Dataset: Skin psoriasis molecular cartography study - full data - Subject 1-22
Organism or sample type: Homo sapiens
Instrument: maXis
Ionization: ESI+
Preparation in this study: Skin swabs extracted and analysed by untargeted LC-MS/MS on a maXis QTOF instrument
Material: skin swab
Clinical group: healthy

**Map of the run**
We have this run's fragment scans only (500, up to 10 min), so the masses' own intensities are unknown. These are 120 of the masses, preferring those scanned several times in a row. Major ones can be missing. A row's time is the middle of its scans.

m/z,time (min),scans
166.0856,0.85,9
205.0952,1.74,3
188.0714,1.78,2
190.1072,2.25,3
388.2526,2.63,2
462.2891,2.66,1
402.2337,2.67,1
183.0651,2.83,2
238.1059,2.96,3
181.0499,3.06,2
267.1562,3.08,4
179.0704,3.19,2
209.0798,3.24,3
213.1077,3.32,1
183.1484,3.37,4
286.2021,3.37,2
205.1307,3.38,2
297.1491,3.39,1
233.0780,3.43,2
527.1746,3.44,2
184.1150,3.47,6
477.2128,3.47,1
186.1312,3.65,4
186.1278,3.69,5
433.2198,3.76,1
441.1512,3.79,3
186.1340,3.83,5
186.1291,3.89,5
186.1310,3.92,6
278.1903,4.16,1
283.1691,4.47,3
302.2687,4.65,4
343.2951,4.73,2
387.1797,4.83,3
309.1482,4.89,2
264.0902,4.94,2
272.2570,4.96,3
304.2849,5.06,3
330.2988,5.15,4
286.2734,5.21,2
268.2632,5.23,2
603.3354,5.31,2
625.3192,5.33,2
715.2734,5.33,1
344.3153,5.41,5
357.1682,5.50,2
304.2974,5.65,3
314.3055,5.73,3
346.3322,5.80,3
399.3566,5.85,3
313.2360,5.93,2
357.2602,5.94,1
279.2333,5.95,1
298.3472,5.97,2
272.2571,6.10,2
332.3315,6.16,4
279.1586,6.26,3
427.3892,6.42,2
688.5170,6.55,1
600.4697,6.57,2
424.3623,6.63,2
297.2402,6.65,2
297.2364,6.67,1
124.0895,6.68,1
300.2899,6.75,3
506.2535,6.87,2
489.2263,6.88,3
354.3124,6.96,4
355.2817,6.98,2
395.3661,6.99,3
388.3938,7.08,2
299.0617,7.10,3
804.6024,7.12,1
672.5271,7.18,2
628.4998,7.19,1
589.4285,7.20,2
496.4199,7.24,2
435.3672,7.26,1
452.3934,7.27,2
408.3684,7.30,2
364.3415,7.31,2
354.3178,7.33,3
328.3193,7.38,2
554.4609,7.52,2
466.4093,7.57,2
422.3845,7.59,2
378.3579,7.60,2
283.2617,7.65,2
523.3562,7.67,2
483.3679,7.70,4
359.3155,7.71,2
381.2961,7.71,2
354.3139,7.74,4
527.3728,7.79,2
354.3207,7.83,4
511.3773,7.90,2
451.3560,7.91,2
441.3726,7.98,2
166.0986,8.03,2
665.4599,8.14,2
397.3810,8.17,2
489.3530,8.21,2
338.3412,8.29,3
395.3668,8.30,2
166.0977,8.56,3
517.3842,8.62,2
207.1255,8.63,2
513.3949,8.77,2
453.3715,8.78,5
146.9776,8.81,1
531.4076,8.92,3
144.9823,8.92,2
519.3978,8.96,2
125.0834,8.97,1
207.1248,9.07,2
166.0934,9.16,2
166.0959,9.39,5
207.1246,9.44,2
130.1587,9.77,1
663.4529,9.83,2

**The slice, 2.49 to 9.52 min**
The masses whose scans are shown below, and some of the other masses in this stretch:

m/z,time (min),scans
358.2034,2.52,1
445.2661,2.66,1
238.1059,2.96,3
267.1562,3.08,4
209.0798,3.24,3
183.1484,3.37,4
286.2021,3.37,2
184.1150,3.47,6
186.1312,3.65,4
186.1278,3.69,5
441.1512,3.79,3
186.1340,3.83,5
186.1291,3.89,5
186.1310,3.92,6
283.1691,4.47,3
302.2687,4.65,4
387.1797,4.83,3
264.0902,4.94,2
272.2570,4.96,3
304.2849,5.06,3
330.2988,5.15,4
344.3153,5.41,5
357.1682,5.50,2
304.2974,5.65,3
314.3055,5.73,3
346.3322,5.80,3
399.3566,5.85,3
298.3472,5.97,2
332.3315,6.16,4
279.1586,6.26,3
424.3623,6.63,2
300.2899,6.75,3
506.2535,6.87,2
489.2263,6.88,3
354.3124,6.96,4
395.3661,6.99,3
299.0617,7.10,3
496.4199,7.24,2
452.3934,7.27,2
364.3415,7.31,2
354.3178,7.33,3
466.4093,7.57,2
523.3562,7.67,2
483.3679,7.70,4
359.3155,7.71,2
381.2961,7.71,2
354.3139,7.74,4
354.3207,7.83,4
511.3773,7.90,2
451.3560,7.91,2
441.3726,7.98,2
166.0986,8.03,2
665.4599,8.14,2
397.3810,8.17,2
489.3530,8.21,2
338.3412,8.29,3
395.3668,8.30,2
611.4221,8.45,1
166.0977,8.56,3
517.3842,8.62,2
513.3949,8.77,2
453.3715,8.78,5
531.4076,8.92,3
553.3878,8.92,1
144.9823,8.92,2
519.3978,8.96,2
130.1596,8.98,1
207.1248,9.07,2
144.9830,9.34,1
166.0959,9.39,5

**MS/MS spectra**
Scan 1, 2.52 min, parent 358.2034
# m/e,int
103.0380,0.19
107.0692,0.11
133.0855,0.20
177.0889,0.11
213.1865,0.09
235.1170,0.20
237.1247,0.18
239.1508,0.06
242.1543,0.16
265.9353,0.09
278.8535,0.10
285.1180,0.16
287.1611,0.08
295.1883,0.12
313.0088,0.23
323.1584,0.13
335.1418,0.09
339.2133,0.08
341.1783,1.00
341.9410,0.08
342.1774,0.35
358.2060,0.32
Mass differences fit NH3 to 341.1783. Fragments with one fitting formula: 107.0692 C4H11O3+, 103.0380 C4H7O3+.

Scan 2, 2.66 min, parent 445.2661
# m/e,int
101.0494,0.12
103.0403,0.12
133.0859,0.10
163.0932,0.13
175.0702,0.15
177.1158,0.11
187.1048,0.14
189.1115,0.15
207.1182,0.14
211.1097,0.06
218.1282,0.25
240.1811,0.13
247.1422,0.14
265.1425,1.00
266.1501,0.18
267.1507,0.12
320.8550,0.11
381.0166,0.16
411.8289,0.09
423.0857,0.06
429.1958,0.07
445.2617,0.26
Ion formula probably C20H37N4O7+. A better scan would help confirm this.
Candidates for C20H36N4O7 [M+H]+, with the chance of each:
  0.04 COC(=O)C(NC(=O)C(NC(=O)C(NC(=O)C(N)CC(=O)O)C(C)C)C(C)C)C(C)C (in silico)
  0.03 CC(C)CC(NC(=O)C(NC(=O)C(NC(=O)C(N)CC(=O)O)C(C)C)C(C)C)C(=O)O (in silico)
  0.03 CCC(C)C(NC(=O)C(NC(=O)C(NC(=O)C(N)CC(=O)O)C(C)C)C(C)C)C(=O)O (in silico)
  0.90 none of these
Peaks:
  m/z 445.2617 C20H37N4O7+ precursor
  m/z 267.1507 C17H19N2O+
  m/z 266.1501 C13H20N3O3+
  m/z 265.1425 C15H21O4+
  m/z 218.1282 C12H16N3O+
  m/z 207.1182 C16H15+
  m/z 189.1115 C9H17O4+
  m/z 177.1158 C11H15NO+•
  m/z 175.0702 C6H11N2O4+
  m/z 133.0859 C6H13O3+

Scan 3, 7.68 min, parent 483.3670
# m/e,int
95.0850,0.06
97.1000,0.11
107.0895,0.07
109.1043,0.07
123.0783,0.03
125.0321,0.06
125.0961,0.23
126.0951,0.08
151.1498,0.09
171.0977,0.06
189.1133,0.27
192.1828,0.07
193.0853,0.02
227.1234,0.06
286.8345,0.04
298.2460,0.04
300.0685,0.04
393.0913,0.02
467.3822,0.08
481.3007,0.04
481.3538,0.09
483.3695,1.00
Ion formula probably C28H51O6+. Possibly formed in the source.

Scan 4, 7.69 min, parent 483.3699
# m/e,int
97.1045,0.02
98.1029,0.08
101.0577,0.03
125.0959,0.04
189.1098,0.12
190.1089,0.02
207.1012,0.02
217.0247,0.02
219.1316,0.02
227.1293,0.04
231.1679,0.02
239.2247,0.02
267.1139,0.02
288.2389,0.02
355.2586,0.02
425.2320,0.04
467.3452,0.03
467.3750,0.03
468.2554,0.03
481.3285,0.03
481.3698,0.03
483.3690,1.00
Ion formula probably C28H51O6+. Possibly formed in the source.

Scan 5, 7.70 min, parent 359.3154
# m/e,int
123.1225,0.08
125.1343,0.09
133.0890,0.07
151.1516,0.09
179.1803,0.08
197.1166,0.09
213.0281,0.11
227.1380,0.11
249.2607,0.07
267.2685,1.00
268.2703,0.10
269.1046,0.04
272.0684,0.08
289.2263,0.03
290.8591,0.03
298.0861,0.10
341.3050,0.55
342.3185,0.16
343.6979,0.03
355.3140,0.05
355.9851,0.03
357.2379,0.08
Tentatively the lipid MG 18:0 (C21H42O4, [M+H]+).
Peaks:
  m/z 341.3050 C21H41O3+ (H2O lost)
  m/z 267.2685 C18H35O+ (C3H8O3 lost)
  m/z 179.1803 C13H23+

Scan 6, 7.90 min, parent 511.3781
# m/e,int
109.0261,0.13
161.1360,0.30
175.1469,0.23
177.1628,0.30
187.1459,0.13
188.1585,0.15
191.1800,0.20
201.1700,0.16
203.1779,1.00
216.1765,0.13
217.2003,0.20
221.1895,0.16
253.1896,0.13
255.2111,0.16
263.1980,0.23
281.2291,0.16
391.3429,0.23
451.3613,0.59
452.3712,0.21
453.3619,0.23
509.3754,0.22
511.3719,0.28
Ion formula probably C33H51O4+.

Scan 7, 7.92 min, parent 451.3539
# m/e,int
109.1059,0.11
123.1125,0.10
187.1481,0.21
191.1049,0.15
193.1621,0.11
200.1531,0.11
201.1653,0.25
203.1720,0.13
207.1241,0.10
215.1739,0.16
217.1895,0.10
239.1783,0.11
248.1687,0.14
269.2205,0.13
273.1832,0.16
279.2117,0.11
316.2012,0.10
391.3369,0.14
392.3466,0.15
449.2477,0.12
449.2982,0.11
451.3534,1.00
The ion is C31H47O2+. A better scan would help confirm this.

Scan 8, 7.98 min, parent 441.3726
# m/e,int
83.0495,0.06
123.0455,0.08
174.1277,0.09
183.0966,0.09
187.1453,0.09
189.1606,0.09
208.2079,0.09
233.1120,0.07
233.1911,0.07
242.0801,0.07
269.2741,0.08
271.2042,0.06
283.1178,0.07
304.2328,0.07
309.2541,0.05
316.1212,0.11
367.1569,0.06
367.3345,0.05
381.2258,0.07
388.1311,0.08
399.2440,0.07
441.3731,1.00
Ion formula probably C30H49O2+. A better scan would help confirm this.

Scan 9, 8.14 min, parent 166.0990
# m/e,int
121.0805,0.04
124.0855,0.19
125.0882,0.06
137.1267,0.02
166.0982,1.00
Ion formula probably C6H17NO2P+. A better scan would help confirm this.

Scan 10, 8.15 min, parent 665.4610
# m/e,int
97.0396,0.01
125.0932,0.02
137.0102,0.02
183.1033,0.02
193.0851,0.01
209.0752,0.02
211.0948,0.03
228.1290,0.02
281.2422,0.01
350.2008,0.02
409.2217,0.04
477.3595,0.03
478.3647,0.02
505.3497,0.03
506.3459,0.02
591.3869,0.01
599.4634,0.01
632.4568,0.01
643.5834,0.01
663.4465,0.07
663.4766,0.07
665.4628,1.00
The ion is C36H66NaO9+. Another ion of the same compound would help confirm this.

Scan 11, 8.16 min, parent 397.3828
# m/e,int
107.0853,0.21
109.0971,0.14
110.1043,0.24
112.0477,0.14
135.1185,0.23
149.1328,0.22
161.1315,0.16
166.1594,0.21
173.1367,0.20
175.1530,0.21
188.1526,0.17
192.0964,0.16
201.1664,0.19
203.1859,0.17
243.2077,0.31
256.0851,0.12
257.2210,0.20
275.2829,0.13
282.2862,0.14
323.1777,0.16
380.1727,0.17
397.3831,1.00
The ion is C29H49+. A better scan would help confirm this. Much of the strong signal is not assigned to this ion.

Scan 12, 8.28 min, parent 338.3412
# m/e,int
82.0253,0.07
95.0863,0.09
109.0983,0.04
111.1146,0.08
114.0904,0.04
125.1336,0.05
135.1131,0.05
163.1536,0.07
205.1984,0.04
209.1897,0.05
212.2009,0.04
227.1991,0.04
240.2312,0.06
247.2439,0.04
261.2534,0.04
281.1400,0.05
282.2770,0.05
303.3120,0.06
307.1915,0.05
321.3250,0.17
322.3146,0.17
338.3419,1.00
Ion formula probably C22H44NO+.

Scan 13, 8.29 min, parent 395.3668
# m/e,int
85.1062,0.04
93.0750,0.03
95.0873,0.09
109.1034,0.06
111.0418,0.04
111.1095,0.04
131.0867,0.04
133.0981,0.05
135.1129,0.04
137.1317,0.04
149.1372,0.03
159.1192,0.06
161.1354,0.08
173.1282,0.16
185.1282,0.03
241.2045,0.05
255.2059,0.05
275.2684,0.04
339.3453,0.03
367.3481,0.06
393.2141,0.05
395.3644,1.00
Ion formula probably C29H47+.

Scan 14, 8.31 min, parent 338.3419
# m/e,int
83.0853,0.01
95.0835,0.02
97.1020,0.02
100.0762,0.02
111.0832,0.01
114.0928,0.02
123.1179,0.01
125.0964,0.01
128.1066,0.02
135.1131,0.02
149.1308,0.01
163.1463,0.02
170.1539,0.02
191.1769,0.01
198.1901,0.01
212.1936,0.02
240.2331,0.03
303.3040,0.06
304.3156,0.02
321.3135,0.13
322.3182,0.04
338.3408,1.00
Probably FA 22:1 amide, C22H43NO, as [M+H]+.
Peaks:
  m/z 338.3408 C22H44NO+ precursor
  m/z 321.3135 C22H41O+ (NH3 lost)
  m/z 303.3040 C22H39+ (H2O + NH3 lost)
  m/z 240.2331 C15H30NO+ (C7H14 lost)
  m/z 170.1539 C10H20NO+
  m/z 128.1066 C7H14NO+
  m/z 125.0964 C8H13O+
  m/z 123.1179 C9H15+
  m/z 100.0762 C5H10NO+
  m/z 97.1020 C7H13+
  m/z 83.0853 C6H11+

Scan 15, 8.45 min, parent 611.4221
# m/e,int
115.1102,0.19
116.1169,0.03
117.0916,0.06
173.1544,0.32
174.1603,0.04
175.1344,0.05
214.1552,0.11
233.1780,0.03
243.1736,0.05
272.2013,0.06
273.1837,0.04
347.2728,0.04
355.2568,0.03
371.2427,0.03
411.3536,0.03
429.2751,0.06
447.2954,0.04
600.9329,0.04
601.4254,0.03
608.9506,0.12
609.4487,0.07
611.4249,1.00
Fragments with one fitting formula: 173.1544 C10H21O2+, 117.0916 C6H13O2+, 116.1169 C5H14N3+.

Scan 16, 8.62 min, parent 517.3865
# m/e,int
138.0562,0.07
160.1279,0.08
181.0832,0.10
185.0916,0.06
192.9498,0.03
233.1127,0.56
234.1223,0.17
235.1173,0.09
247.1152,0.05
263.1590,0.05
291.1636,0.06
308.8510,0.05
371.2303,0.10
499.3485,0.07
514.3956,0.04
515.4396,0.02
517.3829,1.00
Likely formula C30H54O5 ([M+Na]+, ion C30H54NaO5+). A better scan would help confirm this.
Peaks:
  m/z 517.3829 C30H54NaO5+ precursor
  m/z 233.1127 C12H18NaO3+
  m/z 181.0832 C8H14NaO3+

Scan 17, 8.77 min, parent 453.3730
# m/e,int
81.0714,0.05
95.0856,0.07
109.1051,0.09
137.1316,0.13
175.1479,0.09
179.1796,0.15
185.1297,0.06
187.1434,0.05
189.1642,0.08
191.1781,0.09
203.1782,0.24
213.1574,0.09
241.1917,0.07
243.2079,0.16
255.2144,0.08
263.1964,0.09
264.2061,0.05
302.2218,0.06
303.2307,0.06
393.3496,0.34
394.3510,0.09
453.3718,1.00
The ion is C31H49O2+.

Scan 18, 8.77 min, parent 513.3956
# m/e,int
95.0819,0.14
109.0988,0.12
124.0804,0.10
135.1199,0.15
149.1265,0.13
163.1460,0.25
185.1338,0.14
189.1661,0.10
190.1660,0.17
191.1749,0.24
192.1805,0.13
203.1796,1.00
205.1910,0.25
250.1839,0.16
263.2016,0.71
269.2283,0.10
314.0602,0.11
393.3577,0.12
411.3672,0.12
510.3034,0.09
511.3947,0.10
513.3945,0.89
Ion formula probably C33H53O4+.

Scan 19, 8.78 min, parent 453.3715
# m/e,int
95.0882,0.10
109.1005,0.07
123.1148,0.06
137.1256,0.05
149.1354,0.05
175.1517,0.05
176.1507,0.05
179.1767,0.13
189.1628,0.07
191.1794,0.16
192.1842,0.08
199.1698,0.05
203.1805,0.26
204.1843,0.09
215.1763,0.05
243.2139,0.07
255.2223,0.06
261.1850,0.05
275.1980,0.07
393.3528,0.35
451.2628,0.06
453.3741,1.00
The ion is C31H49O2+.

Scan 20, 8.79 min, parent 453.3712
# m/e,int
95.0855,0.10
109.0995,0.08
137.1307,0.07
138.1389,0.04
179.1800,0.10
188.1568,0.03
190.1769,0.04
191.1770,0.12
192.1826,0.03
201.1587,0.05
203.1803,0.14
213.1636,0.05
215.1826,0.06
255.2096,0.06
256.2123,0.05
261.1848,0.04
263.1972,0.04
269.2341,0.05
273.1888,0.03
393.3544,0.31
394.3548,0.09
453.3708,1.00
The ion is C31H49O2+. A better scan would help confirm this.

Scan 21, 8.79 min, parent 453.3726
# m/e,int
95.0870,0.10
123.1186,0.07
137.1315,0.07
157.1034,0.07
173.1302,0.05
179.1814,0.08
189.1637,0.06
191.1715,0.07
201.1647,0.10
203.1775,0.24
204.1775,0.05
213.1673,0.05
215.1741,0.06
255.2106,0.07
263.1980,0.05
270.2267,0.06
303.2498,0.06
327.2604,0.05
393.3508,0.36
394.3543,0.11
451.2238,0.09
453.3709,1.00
The ion is C31H49O2+.

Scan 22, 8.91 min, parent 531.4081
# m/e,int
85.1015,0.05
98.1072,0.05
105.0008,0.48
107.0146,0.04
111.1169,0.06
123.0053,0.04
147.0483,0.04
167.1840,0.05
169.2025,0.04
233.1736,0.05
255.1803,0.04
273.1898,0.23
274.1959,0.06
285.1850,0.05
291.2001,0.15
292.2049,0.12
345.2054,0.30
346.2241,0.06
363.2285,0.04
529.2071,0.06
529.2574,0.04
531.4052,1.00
[M+H]+ of C30H58O5S; probably CCCCCCCCCCCCOC(=O)CCSCCC(=O)OCCCCCCC(O)CCCCC or a near isomer.
Peaks:
  m/z 531.4052 C30H59O5S+ precursor
  m/z 291.2001 C15H31O3S+
  m/z 273.1898 C15H29O2S+
  m/z 233.1736 C12H25O4+
  m/z 147.0483 C6H11O2S+
  m/z 111.1169 C8H15+
  m/z 105.0008 C3H5O2S+
  m/z 85.1015 C6H13+

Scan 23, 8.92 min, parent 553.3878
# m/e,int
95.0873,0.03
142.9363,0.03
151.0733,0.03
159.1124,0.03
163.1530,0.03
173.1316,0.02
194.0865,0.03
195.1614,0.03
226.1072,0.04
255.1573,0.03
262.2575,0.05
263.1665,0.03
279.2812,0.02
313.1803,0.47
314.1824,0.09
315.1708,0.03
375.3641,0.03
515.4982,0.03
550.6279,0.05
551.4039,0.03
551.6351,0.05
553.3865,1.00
Appears at about the same time as scan 22, and together they fit one molecule, C30H58O5S, as [M+H]+ there and [M+Na]+ here. [M+Na]+ of C30H58O5S; probably CCCCCCCCCCCCOC(=O)CCSCCC(=O)OCCCCCCC(O)CCCCC or a near isomer. Another ion of the same compound would help confirm this.
Peaks:
  m/z 553.3865 C30H58NaO5S+ precursor
  m/z 375.3641 C26H47O+
  m/z 313.1803 C15H30NaO3S+
  m/z 263.1665 C13H27O3S+
  m/z 173.1316 C13H17+
  m/z 151.0733 C7H12NaO2+

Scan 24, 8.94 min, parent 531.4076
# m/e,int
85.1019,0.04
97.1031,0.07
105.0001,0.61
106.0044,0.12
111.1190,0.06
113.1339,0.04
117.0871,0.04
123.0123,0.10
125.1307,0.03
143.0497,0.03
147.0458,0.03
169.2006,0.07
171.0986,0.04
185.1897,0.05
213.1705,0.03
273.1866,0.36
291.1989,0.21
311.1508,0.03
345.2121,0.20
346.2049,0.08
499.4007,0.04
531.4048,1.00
[M+H]+ of C30H58O5S; probably CCCCCCCCCCCCOC(=O)CCSCCC(=O)OCCCCCCC(O)CCCCC or a near isomer.
Candidates for C30H58O5S [M+H]+, with the chance of each:
  0.43 CCCCCCCCCCCCOC(=O)CCSCCC(=O)OCCCCCCC(O)CCCCC
  0.21 Didodecyl 3,3'-sulphinylbispropionate, CCCCCCCCCCCCOC(=O)CC[S+]([O-])CCC(=O)OCCCCCCCCCCCC
  0.08 CCCCCCCCCCCCOC(=O)CCSCC(O)C(=O)OCCCCCCCCCCCC
  0.28 none of these
Peaks:
  m/z 291.1989 C15H31O3S+
  m/z 185.1897 C12H25O+
  m/z 143.0497 C10H7O+
  m/z 105.0001 C3H5O2S+
  m/z 85.1019 C6H13+

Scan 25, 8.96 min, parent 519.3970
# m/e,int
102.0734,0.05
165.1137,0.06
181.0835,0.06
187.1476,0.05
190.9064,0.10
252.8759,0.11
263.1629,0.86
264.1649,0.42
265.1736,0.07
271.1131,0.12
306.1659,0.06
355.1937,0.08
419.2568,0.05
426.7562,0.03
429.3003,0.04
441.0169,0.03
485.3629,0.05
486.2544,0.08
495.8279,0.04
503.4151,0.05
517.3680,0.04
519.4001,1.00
Likely formula C30H56O5 ([M+Na]+, ion C30H56NaO5+). A better scan would help confirm this.
Peaks:
  m/z 519.4001 C30H56NaO5+ precursor
  m/z 187.1476 C14H19+
  m/z 181.0835 C8H14NaO3+

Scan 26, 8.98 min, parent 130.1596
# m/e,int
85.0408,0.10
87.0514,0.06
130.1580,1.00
Ion formula probably C8H20N+. A better scan would help confirm this.

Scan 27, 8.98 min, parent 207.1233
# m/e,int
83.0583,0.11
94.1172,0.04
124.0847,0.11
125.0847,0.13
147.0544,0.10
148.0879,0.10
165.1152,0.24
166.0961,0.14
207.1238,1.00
The ion is C10H15N4O+.

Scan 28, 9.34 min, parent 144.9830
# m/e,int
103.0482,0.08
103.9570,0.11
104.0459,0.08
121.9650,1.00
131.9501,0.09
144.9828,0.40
Ion formula probably C5H2N2NaS+. Much of the strong signal is not assigned to this ion.

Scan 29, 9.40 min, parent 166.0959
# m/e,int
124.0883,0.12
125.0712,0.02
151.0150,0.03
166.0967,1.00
Likely formula C8H11N3O ([M+H]+, ion C8H12N3O+).

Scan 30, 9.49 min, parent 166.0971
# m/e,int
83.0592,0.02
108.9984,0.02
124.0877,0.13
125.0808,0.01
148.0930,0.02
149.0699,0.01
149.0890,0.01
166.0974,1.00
Likely formula C8H11N3O ([M+H]+, ion C8H12N3O+). A better scan would help confirm this.
Candidates for C8H11N3O [M+H]+, with the chance of each:
  0.06 N-(2,5-dimethylpyrimidin-4-yl)acetamide, CC(=O)Nc1nc(C)ncc1C (in silico)
  0.05 CC(=O)Nc1cnc(C)nc1C (in silico)
  0.89 none of these
Peaks:
  m/z 166.0974 C8H12N3O+ precursor
  m/z 149.0699 C8H9N2O+ (NH3 lost)
  m/z 124.0877 C6H10N3+ (C2H2O lost)
  m/z 83.0592 C4H7N2+ (C4H5NO lost)

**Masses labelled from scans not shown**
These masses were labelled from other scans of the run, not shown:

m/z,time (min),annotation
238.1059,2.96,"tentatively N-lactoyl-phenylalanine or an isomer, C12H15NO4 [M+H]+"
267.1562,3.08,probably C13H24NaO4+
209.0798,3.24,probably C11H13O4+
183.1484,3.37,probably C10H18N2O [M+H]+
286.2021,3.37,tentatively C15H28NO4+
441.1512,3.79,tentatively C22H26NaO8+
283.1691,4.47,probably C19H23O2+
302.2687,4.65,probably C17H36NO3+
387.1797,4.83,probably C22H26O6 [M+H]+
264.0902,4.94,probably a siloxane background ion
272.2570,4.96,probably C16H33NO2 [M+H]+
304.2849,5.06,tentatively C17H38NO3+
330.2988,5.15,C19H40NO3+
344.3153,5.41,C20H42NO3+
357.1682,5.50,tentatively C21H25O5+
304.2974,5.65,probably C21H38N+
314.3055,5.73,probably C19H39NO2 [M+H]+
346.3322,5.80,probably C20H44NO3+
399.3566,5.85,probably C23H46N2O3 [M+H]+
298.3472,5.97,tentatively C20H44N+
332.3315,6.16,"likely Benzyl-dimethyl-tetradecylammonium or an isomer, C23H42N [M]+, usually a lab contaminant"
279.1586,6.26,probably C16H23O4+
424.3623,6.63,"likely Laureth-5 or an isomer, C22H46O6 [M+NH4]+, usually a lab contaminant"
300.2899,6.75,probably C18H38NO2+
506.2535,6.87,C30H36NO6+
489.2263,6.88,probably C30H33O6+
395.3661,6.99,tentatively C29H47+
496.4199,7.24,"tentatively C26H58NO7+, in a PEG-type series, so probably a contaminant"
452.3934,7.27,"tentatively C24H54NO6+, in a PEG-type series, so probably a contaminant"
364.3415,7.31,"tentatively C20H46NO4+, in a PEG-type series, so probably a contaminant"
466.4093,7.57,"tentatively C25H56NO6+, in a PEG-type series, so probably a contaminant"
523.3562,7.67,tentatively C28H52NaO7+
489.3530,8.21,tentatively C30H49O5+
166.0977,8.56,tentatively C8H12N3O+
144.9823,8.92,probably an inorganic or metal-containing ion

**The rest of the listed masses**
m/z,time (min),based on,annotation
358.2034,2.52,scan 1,unknown
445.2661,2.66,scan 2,tentatively C20H37N4O7+
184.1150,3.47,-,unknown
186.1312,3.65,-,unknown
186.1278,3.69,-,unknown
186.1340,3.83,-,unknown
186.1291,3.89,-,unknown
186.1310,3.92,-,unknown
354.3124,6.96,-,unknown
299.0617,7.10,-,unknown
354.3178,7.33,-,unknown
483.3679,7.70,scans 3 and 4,tentatively C28H51O6+
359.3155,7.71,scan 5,"tentatively MG 18:0, C21H42O4 [M+H]+"
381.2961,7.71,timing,probably [M+Na]+ of the molecule that gives 359.3155 (tentatively MG 18:0)
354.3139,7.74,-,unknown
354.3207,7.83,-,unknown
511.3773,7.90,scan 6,tentatively C33H51O4+
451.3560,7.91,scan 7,probably C31H47O2+
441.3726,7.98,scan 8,tentatively C30H49O2+
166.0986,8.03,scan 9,tentatively C6H17NO2P+
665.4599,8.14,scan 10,probably C36H66NaO9+
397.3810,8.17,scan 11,probably C29H49+ (the spectrum may be mixed)
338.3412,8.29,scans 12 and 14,"likely FA 22:1 amide, C22H43NO [M+H]+, usually a lab contaminant"
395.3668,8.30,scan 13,tentatively C29H47+
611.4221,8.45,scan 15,unknown
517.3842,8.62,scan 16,probably C30H54O5 [M+Na]+
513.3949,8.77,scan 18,tentatively C33H53O4+
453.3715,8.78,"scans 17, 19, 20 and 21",probably C31H49O2+
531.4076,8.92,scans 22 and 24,"likely CCCCCCCCCCCCOC(=O)CCSCCC(=O)OCCCCCCC(O)CCCCC or an isomer, C30H58O5S [M+H]+, usually a lab contaminant"
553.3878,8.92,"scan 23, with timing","probably [M+Na]+ of the molecule that gives 531.4076 (likely CCCCCCCCCCCCOC(=O)CCSCCC(=O)OCCCCCCC(O)CCCCC or an isomer), usually a lab contaminant"
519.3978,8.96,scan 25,probably C30H56O5 [M+Na]+
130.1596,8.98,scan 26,tentatively C8H20N+
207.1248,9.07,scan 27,probably C10H15N4O+
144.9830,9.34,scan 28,tentatively C5H2N2NaS+ (the spectrum may be mixed)
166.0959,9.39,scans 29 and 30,probably C8H11N3O [M+H]+

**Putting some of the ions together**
- At 7.71 min, 2 masses probably come from one molecule, tentatively MG 18:0 (C21H42O4): 359.3155 [M+H]+ and 381.2961 [M+Na]+.
- At 8.92 min, 2 masses probably come from one molecule, likely CCCCCCCCCCCCOC(=O)CCSCCC(=O)OCCCCCCC(O)CCCCC or an isomer (C30H58O5S), usually a lab contaminant: 531.4076 [M+H]+ and 553.3878 [M+Na]+.